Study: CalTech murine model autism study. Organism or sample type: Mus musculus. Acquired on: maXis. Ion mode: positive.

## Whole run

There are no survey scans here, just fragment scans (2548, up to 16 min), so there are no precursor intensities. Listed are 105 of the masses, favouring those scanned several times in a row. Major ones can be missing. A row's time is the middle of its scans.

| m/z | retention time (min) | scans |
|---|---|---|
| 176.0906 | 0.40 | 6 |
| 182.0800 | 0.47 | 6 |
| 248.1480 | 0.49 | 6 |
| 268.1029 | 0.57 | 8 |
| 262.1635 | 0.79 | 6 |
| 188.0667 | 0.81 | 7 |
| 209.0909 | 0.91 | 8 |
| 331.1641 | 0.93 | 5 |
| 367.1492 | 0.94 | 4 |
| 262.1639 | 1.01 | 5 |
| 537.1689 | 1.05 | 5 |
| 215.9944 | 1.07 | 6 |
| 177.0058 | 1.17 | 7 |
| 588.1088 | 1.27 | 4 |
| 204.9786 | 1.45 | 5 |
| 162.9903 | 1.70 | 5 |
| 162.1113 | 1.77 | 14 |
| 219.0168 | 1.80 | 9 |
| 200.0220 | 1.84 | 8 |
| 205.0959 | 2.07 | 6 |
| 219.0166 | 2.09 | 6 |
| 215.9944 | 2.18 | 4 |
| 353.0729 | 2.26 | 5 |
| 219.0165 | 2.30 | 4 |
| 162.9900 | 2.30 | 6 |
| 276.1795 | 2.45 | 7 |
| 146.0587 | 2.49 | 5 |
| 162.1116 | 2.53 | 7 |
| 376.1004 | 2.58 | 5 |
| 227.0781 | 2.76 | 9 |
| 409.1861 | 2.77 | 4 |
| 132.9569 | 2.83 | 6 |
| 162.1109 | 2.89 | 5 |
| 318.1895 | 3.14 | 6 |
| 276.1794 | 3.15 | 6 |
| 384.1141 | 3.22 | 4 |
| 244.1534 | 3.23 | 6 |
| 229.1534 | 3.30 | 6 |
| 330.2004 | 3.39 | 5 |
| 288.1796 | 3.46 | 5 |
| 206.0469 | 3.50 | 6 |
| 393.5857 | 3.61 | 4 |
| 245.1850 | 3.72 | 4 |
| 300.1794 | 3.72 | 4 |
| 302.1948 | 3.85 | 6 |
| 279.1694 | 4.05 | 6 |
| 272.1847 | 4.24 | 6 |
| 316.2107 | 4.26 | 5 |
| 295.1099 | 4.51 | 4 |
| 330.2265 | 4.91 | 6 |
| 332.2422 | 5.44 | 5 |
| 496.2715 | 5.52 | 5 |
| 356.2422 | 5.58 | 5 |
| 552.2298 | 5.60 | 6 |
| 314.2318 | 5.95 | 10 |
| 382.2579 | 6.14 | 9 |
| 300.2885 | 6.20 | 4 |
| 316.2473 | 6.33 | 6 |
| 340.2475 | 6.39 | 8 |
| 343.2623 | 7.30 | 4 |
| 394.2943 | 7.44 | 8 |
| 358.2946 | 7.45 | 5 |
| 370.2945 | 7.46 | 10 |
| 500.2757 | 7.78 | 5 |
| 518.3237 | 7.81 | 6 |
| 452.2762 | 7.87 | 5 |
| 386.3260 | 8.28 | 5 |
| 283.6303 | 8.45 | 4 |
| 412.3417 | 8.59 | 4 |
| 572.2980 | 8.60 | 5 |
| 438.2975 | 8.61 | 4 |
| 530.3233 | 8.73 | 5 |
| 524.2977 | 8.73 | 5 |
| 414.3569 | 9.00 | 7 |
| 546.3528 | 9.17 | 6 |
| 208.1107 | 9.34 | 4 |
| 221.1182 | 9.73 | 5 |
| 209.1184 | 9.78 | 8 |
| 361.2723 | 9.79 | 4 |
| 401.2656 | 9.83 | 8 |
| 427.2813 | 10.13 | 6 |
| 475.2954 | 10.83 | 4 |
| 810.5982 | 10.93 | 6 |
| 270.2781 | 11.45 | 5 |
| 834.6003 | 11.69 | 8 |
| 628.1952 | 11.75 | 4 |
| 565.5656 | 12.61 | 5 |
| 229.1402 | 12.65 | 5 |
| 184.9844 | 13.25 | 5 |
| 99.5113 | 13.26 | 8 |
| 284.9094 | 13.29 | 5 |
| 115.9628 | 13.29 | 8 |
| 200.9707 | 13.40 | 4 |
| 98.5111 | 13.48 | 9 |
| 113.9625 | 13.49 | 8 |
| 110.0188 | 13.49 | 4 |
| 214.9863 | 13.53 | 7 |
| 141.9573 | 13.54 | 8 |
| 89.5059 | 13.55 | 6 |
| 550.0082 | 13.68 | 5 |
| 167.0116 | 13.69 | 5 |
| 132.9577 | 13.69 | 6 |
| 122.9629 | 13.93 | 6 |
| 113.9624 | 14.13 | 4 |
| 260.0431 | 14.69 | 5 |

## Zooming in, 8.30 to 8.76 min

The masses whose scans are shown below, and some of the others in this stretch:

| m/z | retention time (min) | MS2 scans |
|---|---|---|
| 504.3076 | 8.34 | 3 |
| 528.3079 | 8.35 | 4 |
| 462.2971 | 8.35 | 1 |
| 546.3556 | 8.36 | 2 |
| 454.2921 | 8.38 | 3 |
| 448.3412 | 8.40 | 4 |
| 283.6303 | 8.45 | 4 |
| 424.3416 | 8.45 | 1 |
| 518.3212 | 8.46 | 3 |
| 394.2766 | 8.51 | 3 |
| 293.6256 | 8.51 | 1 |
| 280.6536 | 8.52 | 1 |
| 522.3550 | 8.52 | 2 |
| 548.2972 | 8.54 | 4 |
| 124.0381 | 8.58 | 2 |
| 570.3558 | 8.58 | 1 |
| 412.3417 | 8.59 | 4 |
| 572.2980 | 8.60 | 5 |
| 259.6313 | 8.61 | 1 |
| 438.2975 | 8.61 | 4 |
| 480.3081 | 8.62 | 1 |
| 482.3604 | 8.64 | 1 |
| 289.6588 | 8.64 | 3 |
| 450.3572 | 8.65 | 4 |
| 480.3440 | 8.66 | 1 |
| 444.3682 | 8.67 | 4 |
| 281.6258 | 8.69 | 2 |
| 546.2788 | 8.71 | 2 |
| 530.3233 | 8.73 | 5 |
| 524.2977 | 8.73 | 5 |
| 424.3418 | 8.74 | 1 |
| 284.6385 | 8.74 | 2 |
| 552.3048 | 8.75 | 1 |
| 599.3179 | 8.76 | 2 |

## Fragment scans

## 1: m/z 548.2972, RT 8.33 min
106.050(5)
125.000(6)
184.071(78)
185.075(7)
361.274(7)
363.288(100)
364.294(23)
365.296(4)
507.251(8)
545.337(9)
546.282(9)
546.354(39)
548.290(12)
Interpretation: Lipid LPS 20:3 (C26H46NO9P, [M+H]+); chains and positions are not fixed.
Peak formulas, by exact mass:
m/z 548.290 C26H47NO9P+ (precursor)
m/z 363.288 C23H39O3+ (C3H8NO6P lost)
m/z 361.274 C23H37O3+ (C3H10NO6P lost)
m/z 184.071 C5H15NO4P+
m/z 125.000 C2H6O4P+
m/z 106.050 C3H8NO3+

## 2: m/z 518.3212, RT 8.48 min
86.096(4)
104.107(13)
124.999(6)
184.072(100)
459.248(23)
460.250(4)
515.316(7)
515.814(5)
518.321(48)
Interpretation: The ion is C24H50NNaO7P+. Class: Glycerophospholipids.
Peak formulas, by exact mass:
m/z 518.321 C24H50NNaO7P+ (precursor)
m/z 459.248 C21H41NaO7P+ (C3H9N lost)
m/z 104.107 C5H14NO+
m/z 86.096 C5H12N+

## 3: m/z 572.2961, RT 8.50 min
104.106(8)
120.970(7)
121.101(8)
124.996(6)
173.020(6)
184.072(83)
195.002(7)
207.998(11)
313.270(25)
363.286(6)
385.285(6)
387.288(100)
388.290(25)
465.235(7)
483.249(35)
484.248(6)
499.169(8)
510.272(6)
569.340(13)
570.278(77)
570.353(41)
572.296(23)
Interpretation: Probably LPS 22:5, C28H46NO9P, as [M+H]+.
Peak formulas, by exact mass:
m/z 572.296 C28H47NO9P+ (precursor)
m/z 483.249 C25H40O7P+ (C3H7NO2 lost)
m/z 465.235 C25H38O6P+ (C3H9NO3 lost)
m/z 387.288 C25H39O3+ (C3H8NO6P lost)
m/z 385.285 C22H42O3P+ (C6H5NO6 lost)
m/z 363.286 C23H39O3+
m/z 313.270 C19H37O3+
m/z 207.998 C5H7NO6P+
m/z 195.002 C5H8O6P+
m/z 184.072 C5H15NO4P+
m/z 173.020 C3H10O6P+
m/z 121.101 C9H13+
m/z 104.106 C5H14NO+

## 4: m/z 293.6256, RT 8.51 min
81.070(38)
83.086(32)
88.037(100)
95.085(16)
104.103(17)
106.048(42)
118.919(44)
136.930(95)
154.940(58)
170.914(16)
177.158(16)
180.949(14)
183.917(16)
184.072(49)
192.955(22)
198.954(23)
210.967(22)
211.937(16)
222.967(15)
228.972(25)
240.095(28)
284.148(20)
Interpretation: Small ions: 83.086 C6H11+, 81.070 C6H9+.

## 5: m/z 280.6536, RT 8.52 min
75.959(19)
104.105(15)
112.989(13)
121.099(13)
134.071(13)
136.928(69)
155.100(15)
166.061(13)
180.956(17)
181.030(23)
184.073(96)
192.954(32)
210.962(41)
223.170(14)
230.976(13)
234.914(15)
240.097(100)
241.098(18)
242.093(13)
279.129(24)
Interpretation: Reads as inorganic or metal-containing ion. This scan alone may not settle the call.

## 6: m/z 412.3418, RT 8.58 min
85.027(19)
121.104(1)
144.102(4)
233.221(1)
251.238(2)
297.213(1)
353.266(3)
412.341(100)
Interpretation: acylcarnitine; CAR 17:1; C24H45NO4; [M+H]+. The chain is known only by its carbons and double bonds.
Peak formulas, by exact mass:
m/z 412.341 C24H46NO4+ (precursor)
m/z 353.266 C21H37O4+ (C3H9N lost)
m/z 144.102 C7H14NO2+
m/z 85.027 C4H5O2+

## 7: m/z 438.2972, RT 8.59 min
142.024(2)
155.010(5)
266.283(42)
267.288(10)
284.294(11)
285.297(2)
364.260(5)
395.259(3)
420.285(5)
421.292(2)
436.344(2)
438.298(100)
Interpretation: Level 3: C21H44NO6P | [M+H]+ | LPE O-16:1 or isomer. Compound class: ether lysophosphatidylethanolamine.
Peak formulas, by exact mass:
m/z 438.298 C21H45NO6P+ (precursor)
m/z 420.285 C21H43NO5P+ (H2O lost)
m/z 364.260 C18H39NO4P+ (C3H6O2 lost)
m/z 284.294 C18H38NO+ (C3H7O5P lost)
m/z 266.283 C18H36N+ (C3H9O6P lost)
m/z 155.010 C3H8O5P+

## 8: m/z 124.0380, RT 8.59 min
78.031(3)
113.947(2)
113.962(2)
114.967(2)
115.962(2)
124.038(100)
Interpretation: Tentative composition C6H6NO2+. This scan alone may not settle the call.

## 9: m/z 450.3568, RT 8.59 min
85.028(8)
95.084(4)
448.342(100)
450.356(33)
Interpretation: Tentative composition C27H48NO4+.

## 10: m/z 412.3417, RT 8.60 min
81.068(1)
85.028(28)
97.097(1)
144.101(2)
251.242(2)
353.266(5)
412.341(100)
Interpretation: CAR 17:1, C24H45NO4, [M+H]+; acylcarnitine by its class-specific fragments. Double-bond position and branching are not determined.
Peak formulas, by exact mass:
m/z 412.341 C24H46NO4+ (precursor)
m/z 353.266 C21H37O4+ (C3H9N lost)
m/z 144.101 C7H14NO2+
m/z 85.028 C4H5O2+

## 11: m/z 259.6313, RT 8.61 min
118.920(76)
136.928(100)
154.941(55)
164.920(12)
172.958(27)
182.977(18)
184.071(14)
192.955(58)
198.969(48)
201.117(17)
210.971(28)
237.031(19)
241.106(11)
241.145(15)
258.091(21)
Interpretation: Reads as inorganic or metal-containing ion. This scan alone may not settle the call.

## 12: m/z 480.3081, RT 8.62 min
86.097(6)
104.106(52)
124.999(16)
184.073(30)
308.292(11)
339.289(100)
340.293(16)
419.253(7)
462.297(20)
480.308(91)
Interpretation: The ion is C23H47NO7P+. Class: Glycerophospholipids.
Peak formulas, by exact mass:
m/z 480.308 C23H47NO7P+ (precursor)
m/z 462.297 C23H45NO6P+ (H2O lost)
m/z 419.253 C21H40O6P+ (C2H7NO lost)
m/z 339.289 C21H39O3+ (C2H8NO4P lost)
m/z 308.292 C20H38NO+ (C3H9O6P lost)
m/z 184.073 C5H15NO4P+
m/z 124.999 C2H6O4P+
m/z 104.106 C5H14NO+
m/z 86.097 C5H12N+

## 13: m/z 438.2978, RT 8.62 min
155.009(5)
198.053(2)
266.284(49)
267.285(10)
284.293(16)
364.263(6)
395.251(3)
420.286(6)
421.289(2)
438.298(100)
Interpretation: Level 3: C21H44NO6P | [M+H]+ | LPE O-16:1 or isomer. Class: ether lysophosphatidylethanolamine.
Peak formulas, by exact mass:
m/z 438.298 C21H45NO6P+ (precursor)
m/z 420.286 C21H43NO5P+ (H2O lost)
m/z 284.293 C18H38NO+ (C3H7O5P lost)
m/z 266.284 C18H36N+ (C3H9O6P lost)
m/z 155.009 C3H8O5P+

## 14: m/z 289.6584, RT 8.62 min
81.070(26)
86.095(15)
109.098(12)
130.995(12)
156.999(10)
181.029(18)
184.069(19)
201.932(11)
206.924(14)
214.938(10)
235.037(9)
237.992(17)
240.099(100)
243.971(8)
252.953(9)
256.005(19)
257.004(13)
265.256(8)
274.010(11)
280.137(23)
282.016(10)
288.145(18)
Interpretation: Small ions: 86.095 C5H12N+, 81.070 C6H9+. Commonly read as 86.095 (leucine or isoleucine immonium), though other structures fit.

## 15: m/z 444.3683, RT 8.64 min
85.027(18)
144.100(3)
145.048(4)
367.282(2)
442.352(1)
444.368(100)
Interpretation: CAR 18:0;O, C25H49NO5, [M+H]+; acylcarnitine by its class-specific fragments.
Peak formulas, by exact mass:
m/z 444.368 C25H50NO5+ (precursor)
m/z 367.282 C22H39O4+
m/z 145.048 C6H9O4+
m/z 144.100 C7H14NO2+
m/z 85.027 C4H5O2+

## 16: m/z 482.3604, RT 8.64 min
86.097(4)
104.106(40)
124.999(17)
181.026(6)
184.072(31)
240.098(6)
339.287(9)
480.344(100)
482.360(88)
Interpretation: The ion is C24H53NO6P+.

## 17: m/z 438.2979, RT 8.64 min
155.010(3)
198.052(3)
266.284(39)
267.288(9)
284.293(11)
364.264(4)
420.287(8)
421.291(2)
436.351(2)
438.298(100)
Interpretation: Level 3: C21H44NO6P | [M+H]+ | LPE O-16:1 or isomer. The chain is known only by its carbons and double bonds. Belongs to ether lysophosphatidylethanolamine.
Peak formulas, by exact mass:
m/z 438.298 C21H45NO6P+ (precursor)
m/z 420.287 C21H43NO5P+ (H2O lost)
m/z 284.293 C18H38NO+ (C3H7O5P lost)
m/z 266.284 C18H36N+ (C3H9O6P lost)
m/z 198.052 C5H13NO5P+
m/z 155.010 C3H8O5P+

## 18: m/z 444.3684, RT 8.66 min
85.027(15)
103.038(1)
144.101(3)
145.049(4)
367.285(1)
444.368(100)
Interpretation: Lipid: CAR 18:0;O (C25H49NO5, [M+H]+). Only the carbons, unsaturation and extra oxygens of the chain are known.
Peak formulas, by exact mass:
m/z 444.368 C25H50NO5+ (precursor)
m/z 367.285 C22H39O4+
m/z 145.049 C6H9O4+
m/z 144.101 C7H14NO2+
m/z 103.038 C4H7O3+
m/z 85.027 C4H5O2+

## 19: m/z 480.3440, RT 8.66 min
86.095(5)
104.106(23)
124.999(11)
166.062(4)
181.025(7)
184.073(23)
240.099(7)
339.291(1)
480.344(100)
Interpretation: C24H51NO6P+; most likely C24H50NO6P as [M+H]+. No structure assigned.
Peak formulas, by exact mass:
m/z 480.344 C24H51NO6P+ (precursor)
m/z 184.073 C5H15NO4P+
m/z 181.025 C5H10O5P+
m/z 166.062 C5H13NO3P+
m/z 124.999 C2H6O4P+
m/z 104.106 C5H14NO+
m/z 86.095 C5H12N+

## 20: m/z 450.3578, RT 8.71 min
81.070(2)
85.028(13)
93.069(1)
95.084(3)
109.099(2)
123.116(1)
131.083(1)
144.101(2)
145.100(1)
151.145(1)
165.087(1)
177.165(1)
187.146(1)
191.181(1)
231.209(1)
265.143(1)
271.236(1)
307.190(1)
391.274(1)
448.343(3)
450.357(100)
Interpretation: The ion is C27H48NO4+. Class: Fatty Acyls.
Peak formulas, by exact mass:
m/z 450.357 C27H48NO4+ (precursor)
m/z 307.190 C18H27O4+ (C9H21N lost)
m/z 265.143 C15H21O4+ (C12H27N lost)
m/z 231.209 C17H27+
m/z 187.146 C14H19+
m/z 145.100 C11H13+
m/z 144.101 C7H14NO2+
m/z 131.083 C10H11+
m/z 123.116 C9H15+
m/z 109.099 C8H13+
m/z 95.084 C7H11+
m/z 93.069 C7H9+
m/z 85.028 C4H5O2+
m/z 81.070 C6H9+

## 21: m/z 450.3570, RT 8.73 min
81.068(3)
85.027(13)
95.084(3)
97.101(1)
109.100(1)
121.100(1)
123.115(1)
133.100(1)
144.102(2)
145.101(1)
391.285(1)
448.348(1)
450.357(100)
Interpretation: acylcarnitine; CAR 20:3; C27H47NO4; [M+H]+. Double-bond position and branching are not determined.
Peak formulas, by exact mass:
m/z 450.357 C27H48NO4+ (precursor)
m/z 391.285 C24H39O4+ (C3H9N lost)
m/z 145.101 C11H13+
m/z 144.102 C7H14NO2+
m/z 133.100 C10H13+
m/z 123.115 C9H15+
m/z 121.100 C9H13+
m/z 109.100 C8H13+
m/z 97.101 C7H13+
m/z 95.084 C7H11+
m/z 85.027 C4H5O2+
m/z 81.068 C6H9+

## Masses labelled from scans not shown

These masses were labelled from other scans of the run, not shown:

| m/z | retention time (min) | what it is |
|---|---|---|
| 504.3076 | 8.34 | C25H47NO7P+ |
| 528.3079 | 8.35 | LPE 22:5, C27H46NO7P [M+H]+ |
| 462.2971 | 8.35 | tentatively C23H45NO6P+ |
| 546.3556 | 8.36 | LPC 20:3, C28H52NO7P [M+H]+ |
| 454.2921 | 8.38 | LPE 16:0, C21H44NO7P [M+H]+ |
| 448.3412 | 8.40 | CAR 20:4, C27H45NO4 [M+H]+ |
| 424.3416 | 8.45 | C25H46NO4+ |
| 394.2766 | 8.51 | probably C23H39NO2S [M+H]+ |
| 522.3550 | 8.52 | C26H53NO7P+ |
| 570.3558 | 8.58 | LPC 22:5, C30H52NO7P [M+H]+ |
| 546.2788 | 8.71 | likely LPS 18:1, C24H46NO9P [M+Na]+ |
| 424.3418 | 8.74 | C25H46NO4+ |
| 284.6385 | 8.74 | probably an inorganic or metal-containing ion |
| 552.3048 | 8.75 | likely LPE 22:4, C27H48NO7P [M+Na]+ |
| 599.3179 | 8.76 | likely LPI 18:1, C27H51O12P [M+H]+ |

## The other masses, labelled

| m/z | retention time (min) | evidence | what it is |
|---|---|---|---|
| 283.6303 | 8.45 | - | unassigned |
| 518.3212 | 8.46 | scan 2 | C24H50NNaO7P+ |
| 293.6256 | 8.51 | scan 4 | unassigned |
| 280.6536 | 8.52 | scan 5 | probably an inorganic or metal-containing ion |
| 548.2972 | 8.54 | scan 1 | LPS 20:3, C26H46NO9P [M+H]+ |
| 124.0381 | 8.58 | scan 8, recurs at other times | tentatively C6H6NO2+ (perhaps background, or a peak's tail) |
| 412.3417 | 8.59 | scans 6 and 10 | CAR 17:1, C24H45NO4 [M+H]+ |
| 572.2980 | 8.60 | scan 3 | likely LPS 22:5, C28H46NO9P [M+H]+ |
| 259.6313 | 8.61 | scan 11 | probably an inorganic or metal-containing ion |
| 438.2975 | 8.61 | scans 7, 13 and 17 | tentatively LPE O-16:1 or an isomer, C21H44NO6P [M+H]+ |
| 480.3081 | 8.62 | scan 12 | C23H47NO7P+ |
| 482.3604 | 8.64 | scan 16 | probably C24H53NO6P+ |
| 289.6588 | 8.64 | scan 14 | unassigned |
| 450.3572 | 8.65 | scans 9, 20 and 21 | CAR 20:3, C27H47NO4 [M+H]+ |
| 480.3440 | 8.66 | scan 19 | probably C24H50NO6P [M+H]+ |
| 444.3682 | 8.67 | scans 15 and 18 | CAR 18:0;O, C25H49NO5 [M+H]+ |
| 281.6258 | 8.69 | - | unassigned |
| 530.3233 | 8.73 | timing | probably [M+H]+ of the molecule that gives 552.3048 (likely LPE 22:4) |
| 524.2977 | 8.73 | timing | probably [M+H]+ of the molecule that gives 546.2788 (likely LPS 18:1) |

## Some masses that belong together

- At 8.71 min, 2 masses probably come from one molecule, likely LPS 18:1 (C24H46NO9P): 546.2788 [M+Na]+ and 524.2977 [M+H]+.
- At 8.75 min, 2 masses probably come from one molecule, likely LPE 22:4 (C27H48NO7P): 552.3048 [M+Na]+ and 530.3233 [M+H]+.